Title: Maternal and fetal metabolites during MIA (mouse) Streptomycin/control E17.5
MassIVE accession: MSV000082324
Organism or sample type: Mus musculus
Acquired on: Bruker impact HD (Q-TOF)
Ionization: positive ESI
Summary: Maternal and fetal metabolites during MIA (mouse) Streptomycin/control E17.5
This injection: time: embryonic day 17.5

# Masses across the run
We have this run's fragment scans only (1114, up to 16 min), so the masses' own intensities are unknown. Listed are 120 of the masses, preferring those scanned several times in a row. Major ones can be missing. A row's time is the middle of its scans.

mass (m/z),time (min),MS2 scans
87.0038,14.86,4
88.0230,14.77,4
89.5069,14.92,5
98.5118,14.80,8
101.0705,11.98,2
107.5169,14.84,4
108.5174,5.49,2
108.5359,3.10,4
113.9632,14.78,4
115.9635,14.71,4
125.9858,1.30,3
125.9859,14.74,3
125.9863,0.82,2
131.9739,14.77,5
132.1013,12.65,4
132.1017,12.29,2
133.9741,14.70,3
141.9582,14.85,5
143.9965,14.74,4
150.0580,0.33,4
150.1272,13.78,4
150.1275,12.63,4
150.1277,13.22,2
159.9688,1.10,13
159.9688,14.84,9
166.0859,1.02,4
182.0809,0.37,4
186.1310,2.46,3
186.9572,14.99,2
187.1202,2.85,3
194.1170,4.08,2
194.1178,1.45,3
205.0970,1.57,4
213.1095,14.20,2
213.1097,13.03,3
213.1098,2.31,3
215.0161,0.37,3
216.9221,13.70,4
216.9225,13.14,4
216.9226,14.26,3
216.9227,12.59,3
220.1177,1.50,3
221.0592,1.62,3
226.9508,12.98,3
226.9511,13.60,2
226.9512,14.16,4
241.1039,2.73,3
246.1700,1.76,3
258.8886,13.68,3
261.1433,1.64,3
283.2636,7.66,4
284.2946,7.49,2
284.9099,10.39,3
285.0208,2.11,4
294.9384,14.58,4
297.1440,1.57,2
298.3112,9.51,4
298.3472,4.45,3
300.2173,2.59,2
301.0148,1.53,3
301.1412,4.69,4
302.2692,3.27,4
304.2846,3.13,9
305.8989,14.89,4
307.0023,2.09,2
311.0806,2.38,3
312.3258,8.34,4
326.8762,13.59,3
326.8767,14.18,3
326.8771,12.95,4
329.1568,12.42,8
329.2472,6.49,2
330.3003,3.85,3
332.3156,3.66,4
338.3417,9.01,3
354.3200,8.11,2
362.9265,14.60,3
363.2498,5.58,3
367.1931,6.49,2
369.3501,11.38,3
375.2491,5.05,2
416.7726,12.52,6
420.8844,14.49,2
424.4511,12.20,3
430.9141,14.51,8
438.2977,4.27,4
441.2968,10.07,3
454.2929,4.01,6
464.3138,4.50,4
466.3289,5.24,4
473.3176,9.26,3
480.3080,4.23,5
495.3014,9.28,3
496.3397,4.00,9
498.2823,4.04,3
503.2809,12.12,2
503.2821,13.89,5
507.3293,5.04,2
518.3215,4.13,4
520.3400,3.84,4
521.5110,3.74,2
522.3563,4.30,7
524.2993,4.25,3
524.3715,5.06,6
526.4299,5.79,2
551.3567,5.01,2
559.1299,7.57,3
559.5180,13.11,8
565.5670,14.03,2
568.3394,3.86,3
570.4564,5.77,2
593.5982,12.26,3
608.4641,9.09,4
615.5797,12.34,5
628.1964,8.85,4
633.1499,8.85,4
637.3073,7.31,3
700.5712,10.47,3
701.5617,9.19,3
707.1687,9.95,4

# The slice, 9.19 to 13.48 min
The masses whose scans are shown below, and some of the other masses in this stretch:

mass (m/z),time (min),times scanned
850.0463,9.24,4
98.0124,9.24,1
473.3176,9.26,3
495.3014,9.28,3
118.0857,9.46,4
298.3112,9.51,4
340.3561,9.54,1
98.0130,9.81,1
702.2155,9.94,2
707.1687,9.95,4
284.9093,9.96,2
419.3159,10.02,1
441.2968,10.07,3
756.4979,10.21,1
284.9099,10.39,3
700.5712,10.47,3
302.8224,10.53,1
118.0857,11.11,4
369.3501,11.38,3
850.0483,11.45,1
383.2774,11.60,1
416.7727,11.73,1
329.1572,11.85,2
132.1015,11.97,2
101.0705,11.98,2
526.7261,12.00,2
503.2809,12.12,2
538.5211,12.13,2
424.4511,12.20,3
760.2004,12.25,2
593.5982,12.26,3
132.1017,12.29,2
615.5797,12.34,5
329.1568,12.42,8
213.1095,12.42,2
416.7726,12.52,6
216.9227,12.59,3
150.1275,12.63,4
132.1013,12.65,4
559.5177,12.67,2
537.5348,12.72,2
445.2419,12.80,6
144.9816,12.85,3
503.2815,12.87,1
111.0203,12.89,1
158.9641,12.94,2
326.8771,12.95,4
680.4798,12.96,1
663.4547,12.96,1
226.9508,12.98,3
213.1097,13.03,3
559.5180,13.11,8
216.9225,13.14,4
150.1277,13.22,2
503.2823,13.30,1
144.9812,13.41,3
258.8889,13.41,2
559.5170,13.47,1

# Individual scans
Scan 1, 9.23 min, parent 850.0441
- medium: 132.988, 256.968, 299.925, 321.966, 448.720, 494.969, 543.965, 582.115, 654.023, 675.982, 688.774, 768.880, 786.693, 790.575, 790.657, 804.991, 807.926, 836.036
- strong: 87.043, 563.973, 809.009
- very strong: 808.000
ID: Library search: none. Formula: undetermined. Losses from the precursor: C3H6 to 808.000, C2H7N to 804.991.

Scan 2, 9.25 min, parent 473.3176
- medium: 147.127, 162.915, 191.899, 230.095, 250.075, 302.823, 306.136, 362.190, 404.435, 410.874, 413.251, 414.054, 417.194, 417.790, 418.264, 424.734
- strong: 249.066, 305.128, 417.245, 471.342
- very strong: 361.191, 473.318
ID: Ion C29H46O3P+, likely [M+H]+ of C29H45O3P; structure open. This scan alone may not settle the call. Estimated probability 0.88.
Chance of each structure for C29H45O3P [M+H]+: CC(C)(C)c1ccc(OP(C)(=O)Oc2ccc(C(C)(C)C)cc2C(C)(C)C)c(C(C)(C)C)c1: 22%; bis(2,4-ditert-butylphenyl) methyl phosphite, COP(Oc1ccc(C(C)(C)C)cc1C(C)(C)C)Oc1ccc(C(C)(C)C)cc1C(C)(C)C: 12%; Cc1cc(C(C)(C)C)c(OP(O)Oc2ccc(C(C)(C)C)cc2C(C)(C)C)c(C(C)(C)C)c1: 10%; none of these: 56%
Fragment ions: m/z 473.318 precursor; m/z 361.191 C21H30O3P+; m/z 305.128 C17H22O3P+

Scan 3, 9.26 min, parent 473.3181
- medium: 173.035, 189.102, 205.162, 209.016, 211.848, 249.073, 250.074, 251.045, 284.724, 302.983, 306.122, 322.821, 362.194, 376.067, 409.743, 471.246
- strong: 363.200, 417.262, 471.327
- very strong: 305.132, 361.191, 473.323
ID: The ion is C29H46O3P+. This scan alone may not settle the call.

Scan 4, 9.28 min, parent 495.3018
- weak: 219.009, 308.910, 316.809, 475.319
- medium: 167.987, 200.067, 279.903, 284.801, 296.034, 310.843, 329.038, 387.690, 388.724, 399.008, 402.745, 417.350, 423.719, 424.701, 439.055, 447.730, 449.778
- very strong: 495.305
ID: Comes out with scan 2, and the two masses fit one molecule, C29H45O3P, as [M+H]+ there and [M+Na]+ here. That would make the ion C29H45NaO3P+.

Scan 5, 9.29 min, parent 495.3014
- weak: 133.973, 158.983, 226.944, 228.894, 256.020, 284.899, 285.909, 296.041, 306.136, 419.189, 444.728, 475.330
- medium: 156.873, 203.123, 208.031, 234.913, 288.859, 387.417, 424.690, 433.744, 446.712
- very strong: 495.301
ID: Elutes with scan 2, and the two masses fit one molecule, C29H45O3P, as [M+H]+ there and [M+Na]+ here. The ion is then C29H45NaO3P+.

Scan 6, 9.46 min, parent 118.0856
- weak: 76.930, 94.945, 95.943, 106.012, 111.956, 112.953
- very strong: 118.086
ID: The ion is C5H12NO2+. This scan alone may not settle the call.

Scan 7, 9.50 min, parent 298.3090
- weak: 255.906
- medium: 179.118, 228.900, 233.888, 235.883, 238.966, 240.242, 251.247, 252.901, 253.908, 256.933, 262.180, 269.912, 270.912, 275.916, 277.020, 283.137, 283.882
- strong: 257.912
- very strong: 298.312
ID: Ion formula probably C19H40NO+. This scan alone may not settle the call.

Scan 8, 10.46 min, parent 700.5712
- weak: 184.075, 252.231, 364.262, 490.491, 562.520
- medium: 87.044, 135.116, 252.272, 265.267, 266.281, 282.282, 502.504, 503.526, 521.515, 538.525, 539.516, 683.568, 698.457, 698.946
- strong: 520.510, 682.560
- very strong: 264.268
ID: [M+H]+ of HexCer 18:1;O2/16:0, C40H77NO8 (rule-based lipid annotation). Double-bond positions are not determined.
Fragment ions: m/z 682.560 C40H76NO7+ (H2O lost); m/z 562.520 C36H68NO3+; m/z 539.516 C38H67O+; m/z 538.525 C34H68NO3+; m/z 520.510 C34H66NO2+; m/z 282.282 C18H36NO+; m/z 264.268 C18H34N+; m/z 87.044 C4H7O2+

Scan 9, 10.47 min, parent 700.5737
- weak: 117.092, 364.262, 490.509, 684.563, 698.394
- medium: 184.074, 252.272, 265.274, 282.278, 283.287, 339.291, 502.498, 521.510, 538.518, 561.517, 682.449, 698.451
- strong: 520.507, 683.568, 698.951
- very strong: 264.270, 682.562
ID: Lipid: HexCer 18:1;O2/16:0 (C40H77NO8, [M+H]+).
Fragment ions: m/z 682.562 C40H76NO7+ (H2O lost); m/z 538.518 C34H68NO3+; m/z 520.507 C34H66NO2+; m/z 502.498 C34H64NO+; m/z 339.291 C21H39O3+; m/z 282.278 C18H36NO+; m/z 264.270 C18H34N+

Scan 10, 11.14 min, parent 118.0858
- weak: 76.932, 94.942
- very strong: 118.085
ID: Ion formula probably C5H12NO2+.

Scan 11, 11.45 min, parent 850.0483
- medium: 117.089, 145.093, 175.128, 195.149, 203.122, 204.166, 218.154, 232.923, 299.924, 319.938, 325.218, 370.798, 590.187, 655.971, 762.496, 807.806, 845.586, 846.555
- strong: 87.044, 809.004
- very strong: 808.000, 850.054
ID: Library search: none. Formula: undetermined. Losses from the precursor: C3H6 to 808.000.

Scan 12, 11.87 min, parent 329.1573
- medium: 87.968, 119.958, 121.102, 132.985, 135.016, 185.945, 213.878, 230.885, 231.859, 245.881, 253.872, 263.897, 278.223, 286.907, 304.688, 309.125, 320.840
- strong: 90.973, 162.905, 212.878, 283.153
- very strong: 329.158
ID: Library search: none. Formula: undetermined. Losses from the precursor: CH2O2 to 283.153.

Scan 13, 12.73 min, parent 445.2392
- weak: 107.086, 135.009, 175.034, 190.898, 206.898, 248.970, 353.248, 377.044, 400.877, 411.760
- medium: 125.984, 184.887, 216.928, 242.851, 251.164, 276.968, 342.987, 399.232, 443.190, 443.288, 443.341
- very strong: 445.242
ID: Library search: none. Formula: undetermined. Losses from the precursor: CH2O2 to 399.232.

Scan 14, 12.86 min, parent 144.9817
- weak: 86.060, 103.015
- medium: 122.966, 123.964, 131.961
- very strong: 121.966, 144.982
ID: Reads as inorganic or metal-containing ion. Estimated probability 0.80.

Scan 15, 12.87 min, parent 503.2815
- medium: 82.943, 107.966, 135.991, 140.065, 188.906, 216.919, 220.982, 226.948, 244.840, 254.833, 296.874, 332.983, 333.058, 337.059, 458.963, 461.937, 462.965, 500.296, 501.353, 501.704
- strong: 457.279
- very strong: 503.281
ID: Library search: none. Formula: undetermined. Losses from the precursor: CH2O2 to 457.279.

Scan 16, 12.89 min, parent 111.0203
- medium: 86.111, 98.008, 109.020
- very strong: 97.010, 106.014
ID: Ion formula probably C2H8O3P+. Some main peaks are unassigned, so the spectrum may be mixed.

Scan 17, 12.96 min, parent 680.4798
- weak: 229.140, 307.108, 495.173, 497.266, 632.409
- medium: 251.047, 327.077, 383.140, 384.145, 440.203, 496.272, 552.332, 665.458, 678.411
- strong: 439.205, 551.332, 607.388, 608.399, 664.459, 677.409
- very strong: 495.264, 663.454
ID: [M+NH4]+ of C42H63O4P; probably Tris(2,4-di-tert-butylphenyl)phosphate, CC(C)(C)c1ccc(OP(=O)(Oc2ccc(C(C)(C)C)cc2C(C)(C)C)Oc2ccc(C(C)(C)C)cc2C(C)(C)C)c(C(C)(C)C)c1 or a near isomer. Estimated probability 0.72.
Chance of each structure for C42H63O4P [M+NH4]+: Tris(2,4-di-tert-butylphenyl)phosphate, CC(C)(C)c1ccc(OP(=O)(Oc2ccc(C(C)(C)C)cc2C(C)(C)C)Oc2ccc(C(C)(C)C)cc2C(C)(C)C)c(C(C)(C)C)c1: 36%; none of these: 64%
Fragment ions: m/z 663.454 C42H64O4P+ (NH3 lost); m/z 607.388 C38H56O4P+ (C4H11N lost); m/z 551.332 C34H48O4P+; m/z 495.264 C30H40O4P+; m/z 440.203 C25H31NO4P+; m/z 439.205 C26H32O4P+; m/z 383.140 C22H24O4P+; m/z 327.077 C18H16O4P+; m/z 251.047 C12H12O4P+

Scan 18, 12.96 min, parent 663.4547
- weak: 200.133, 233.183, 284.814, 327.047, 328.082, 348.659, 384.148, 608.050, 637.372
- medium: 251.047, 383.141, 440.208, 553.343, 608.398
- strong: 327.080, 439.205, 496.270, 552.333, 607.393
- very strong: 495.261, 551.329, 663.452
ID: Elutes with scan 17, and together they fit one molecule, C42H63O4P, as [M+NH4]+ there and [M+H]+ here. So this ion is probably C42H64O4P+.
Fragment ions: m/z 663.452 precursor; m/z 607.393 C38H56O4P+ (C4H8 lost); m/z 553.343 C34H50O4P+; m/z 551.329 C34H48O4P+; m/z 439.205 C26H32O4P+; m/z 383.141 C22H24O4P+; m/z 251.047 C12H12O4P+

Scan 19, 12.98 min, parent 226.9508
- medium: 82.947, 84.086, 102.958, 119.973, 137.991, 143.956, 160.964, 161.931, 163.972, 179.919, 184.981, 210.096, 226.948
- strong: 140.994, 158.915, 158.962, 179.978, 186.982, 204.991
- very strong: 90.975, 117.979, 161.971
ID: Reads as salt cluster ion. Estimated probability 0.80.

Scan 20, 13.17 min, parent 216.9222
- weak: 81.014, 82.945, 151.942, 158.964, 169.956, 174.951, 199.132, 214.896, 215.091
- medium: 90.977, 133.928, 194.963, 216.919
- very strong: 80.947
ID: Reads as inorganic or metal-containing ion. Estimated probability 0.80.

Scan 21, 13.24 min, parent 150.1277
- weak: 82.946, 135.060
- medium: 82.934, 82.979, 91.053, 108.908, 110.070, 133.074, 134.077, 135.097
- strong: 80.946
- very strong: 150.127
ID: Ion formula probably C10H16N+.

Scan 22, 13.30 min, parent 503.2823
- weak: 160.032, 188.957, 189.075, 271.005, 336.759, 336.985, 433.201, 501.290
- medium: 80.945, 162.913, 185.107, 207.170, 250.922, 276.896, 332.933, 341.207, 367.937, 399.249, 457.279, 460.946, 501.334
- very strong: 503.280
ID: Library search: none. Formula: undetermined. Losses from the precursor: CH2O2 to 457.279.

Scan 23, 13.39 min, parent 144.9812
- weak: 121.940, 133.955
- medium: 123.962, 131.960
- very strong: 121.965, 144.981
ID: Reads as inorganic or metal-containing ion. Estimated probability 0.80.

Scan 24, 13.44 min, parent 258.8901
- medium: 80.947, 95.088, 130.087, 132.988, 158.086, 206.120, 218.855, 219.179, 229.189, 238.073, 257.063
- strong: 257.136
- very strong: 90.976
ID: Reads as inorganic or metal-containing ion. This scan alone may not settle the call. Estimated probability 0.76.

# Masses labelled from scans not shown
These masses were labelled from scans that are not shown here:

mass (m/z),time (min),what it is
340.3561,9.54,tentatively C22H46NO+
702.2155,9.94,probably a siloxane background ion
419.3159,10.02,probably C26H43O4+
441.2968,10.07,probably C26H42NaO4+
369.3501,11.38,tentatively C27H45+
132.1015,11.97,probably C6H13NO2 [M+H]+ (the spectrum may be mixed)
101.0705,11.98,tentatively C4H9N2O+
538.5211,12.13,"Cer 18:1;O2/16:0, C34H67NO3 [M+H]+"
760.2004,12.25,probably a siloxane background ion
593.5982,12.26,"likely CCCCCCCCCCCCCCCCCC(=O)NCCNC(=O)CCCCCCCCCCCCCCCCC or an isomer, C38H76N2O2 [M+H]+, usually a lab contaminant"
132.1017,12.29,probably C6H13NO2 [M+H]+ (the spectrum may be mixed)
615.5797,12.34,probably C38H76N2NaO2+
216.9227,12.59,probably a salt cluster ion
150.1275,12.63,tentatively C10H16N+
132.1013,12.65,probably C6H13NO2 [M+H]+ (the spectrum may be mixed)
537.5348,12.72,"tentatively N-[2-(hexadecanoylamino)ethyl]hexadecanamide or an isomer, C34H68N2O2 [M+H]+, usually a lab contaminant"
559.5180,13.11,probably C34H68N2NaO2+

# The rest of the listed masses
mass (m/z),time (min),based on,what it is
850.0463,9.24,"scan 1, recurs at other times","not assigned (perhaps background, or a peak's tail)"
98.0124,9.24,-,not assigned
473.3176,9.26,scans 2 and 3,probably C29H45O3P [M+H]+
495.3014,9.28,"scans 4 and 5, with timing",probably [M+Na]+ of the molecule that gives 473.3176 (C29H45O3P)
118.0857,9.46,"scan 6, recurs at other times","probably C5H12NO2+ (perhaps background, or a peak's tail)"
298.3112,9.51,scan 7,tentatively C19H40NO+
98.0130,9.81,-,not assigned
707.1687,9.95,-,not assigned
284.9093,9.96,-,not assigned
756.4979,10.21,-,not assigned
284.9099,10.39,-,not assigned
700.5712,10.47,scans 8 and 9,"HexCer 18:1;O2/16:0, C40H77NO8 [M+H]+"
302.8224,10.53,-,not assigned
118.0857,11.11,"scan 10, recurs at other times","tentatively C5H12NO2+ (perhaps background, or a peak's tail)"
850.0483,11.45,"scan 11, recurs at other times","not assigned (perhaps background, or a peak's tail)"
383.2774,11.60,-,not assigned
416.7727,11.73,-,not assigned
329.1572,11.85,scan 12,not assigned
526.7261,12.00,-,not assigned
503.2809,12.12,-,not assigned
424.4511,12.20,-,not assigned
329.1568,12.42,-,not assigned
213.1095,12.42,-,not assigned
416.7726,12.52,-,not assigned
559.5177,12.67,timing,"probably [M+Na]+ of the molecule that gives 537.5348 (tentatively N-[2-(hexadecanoylamino)ethyl]hexadecanamide or an isomer), usually a lab contaminant"
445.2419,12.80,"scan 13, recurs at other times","not assigned (perhaps background, or a peak's tail)"
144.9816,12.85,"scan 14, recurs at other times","probably an inorganic or metal-containing ion (perhaps background, or a peak's tail)"
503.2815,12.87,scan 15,not assigned
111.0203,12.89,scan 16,tentatively C2H8O3P+ (the spectrum may be mixed)
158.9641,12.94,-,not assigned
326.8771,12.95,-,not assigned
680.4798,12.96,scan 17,"likely Tris(2,4-di-tert-butylphenyl)phosphate or an isomer, C42H63O4P [M+NH4]+, usually a lab contaminant"
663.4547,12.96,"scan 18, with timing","probably [M+H]+ of the molecule that gives 680.4798 (likely Tris(2,4-di-tert-butylphenyl)phosphate or an isomer), usually a lab contaminant"
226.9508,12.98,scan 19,probably a salt cluster ion
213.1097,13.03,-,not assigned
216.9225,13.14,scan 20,probably an inorganic or metal-containing ion
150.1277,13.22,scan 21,tentatively C10H16N+
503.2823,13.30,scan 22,not assigned
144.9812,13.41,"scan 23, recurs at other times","probably an inorganic or metal-containing ion (perhaps background, or a peak's tail)"
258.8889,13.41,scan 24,probably an inorganic or metal-containing ion
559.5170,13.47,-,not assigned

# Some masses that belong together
- At 9.26 min, 2 masses probably come from one molecule, C29H45O3P: 473.3176 [M+H]+ and 495.3014 [M+Na]+.
- At 12.72 min, 2 masses probably come from one molecule, tentatively N-[2-(hexadecanoylamino)ethyl]hexadecanamide or an isomer (C34H68N2O2), usually a lab contaminant: 537.5348 [M+H]+ and 559.5177 [M+Na]+.
- At 12.96 min, 2 masses probably come from one molecule, likely Tris(2,4-di-tert-butylphenyl)phosphate or an isomer (C42H63O4P), usually a lab contaminant: 680.4798 [M+NH4]+ and 663.4547 [M+H]+.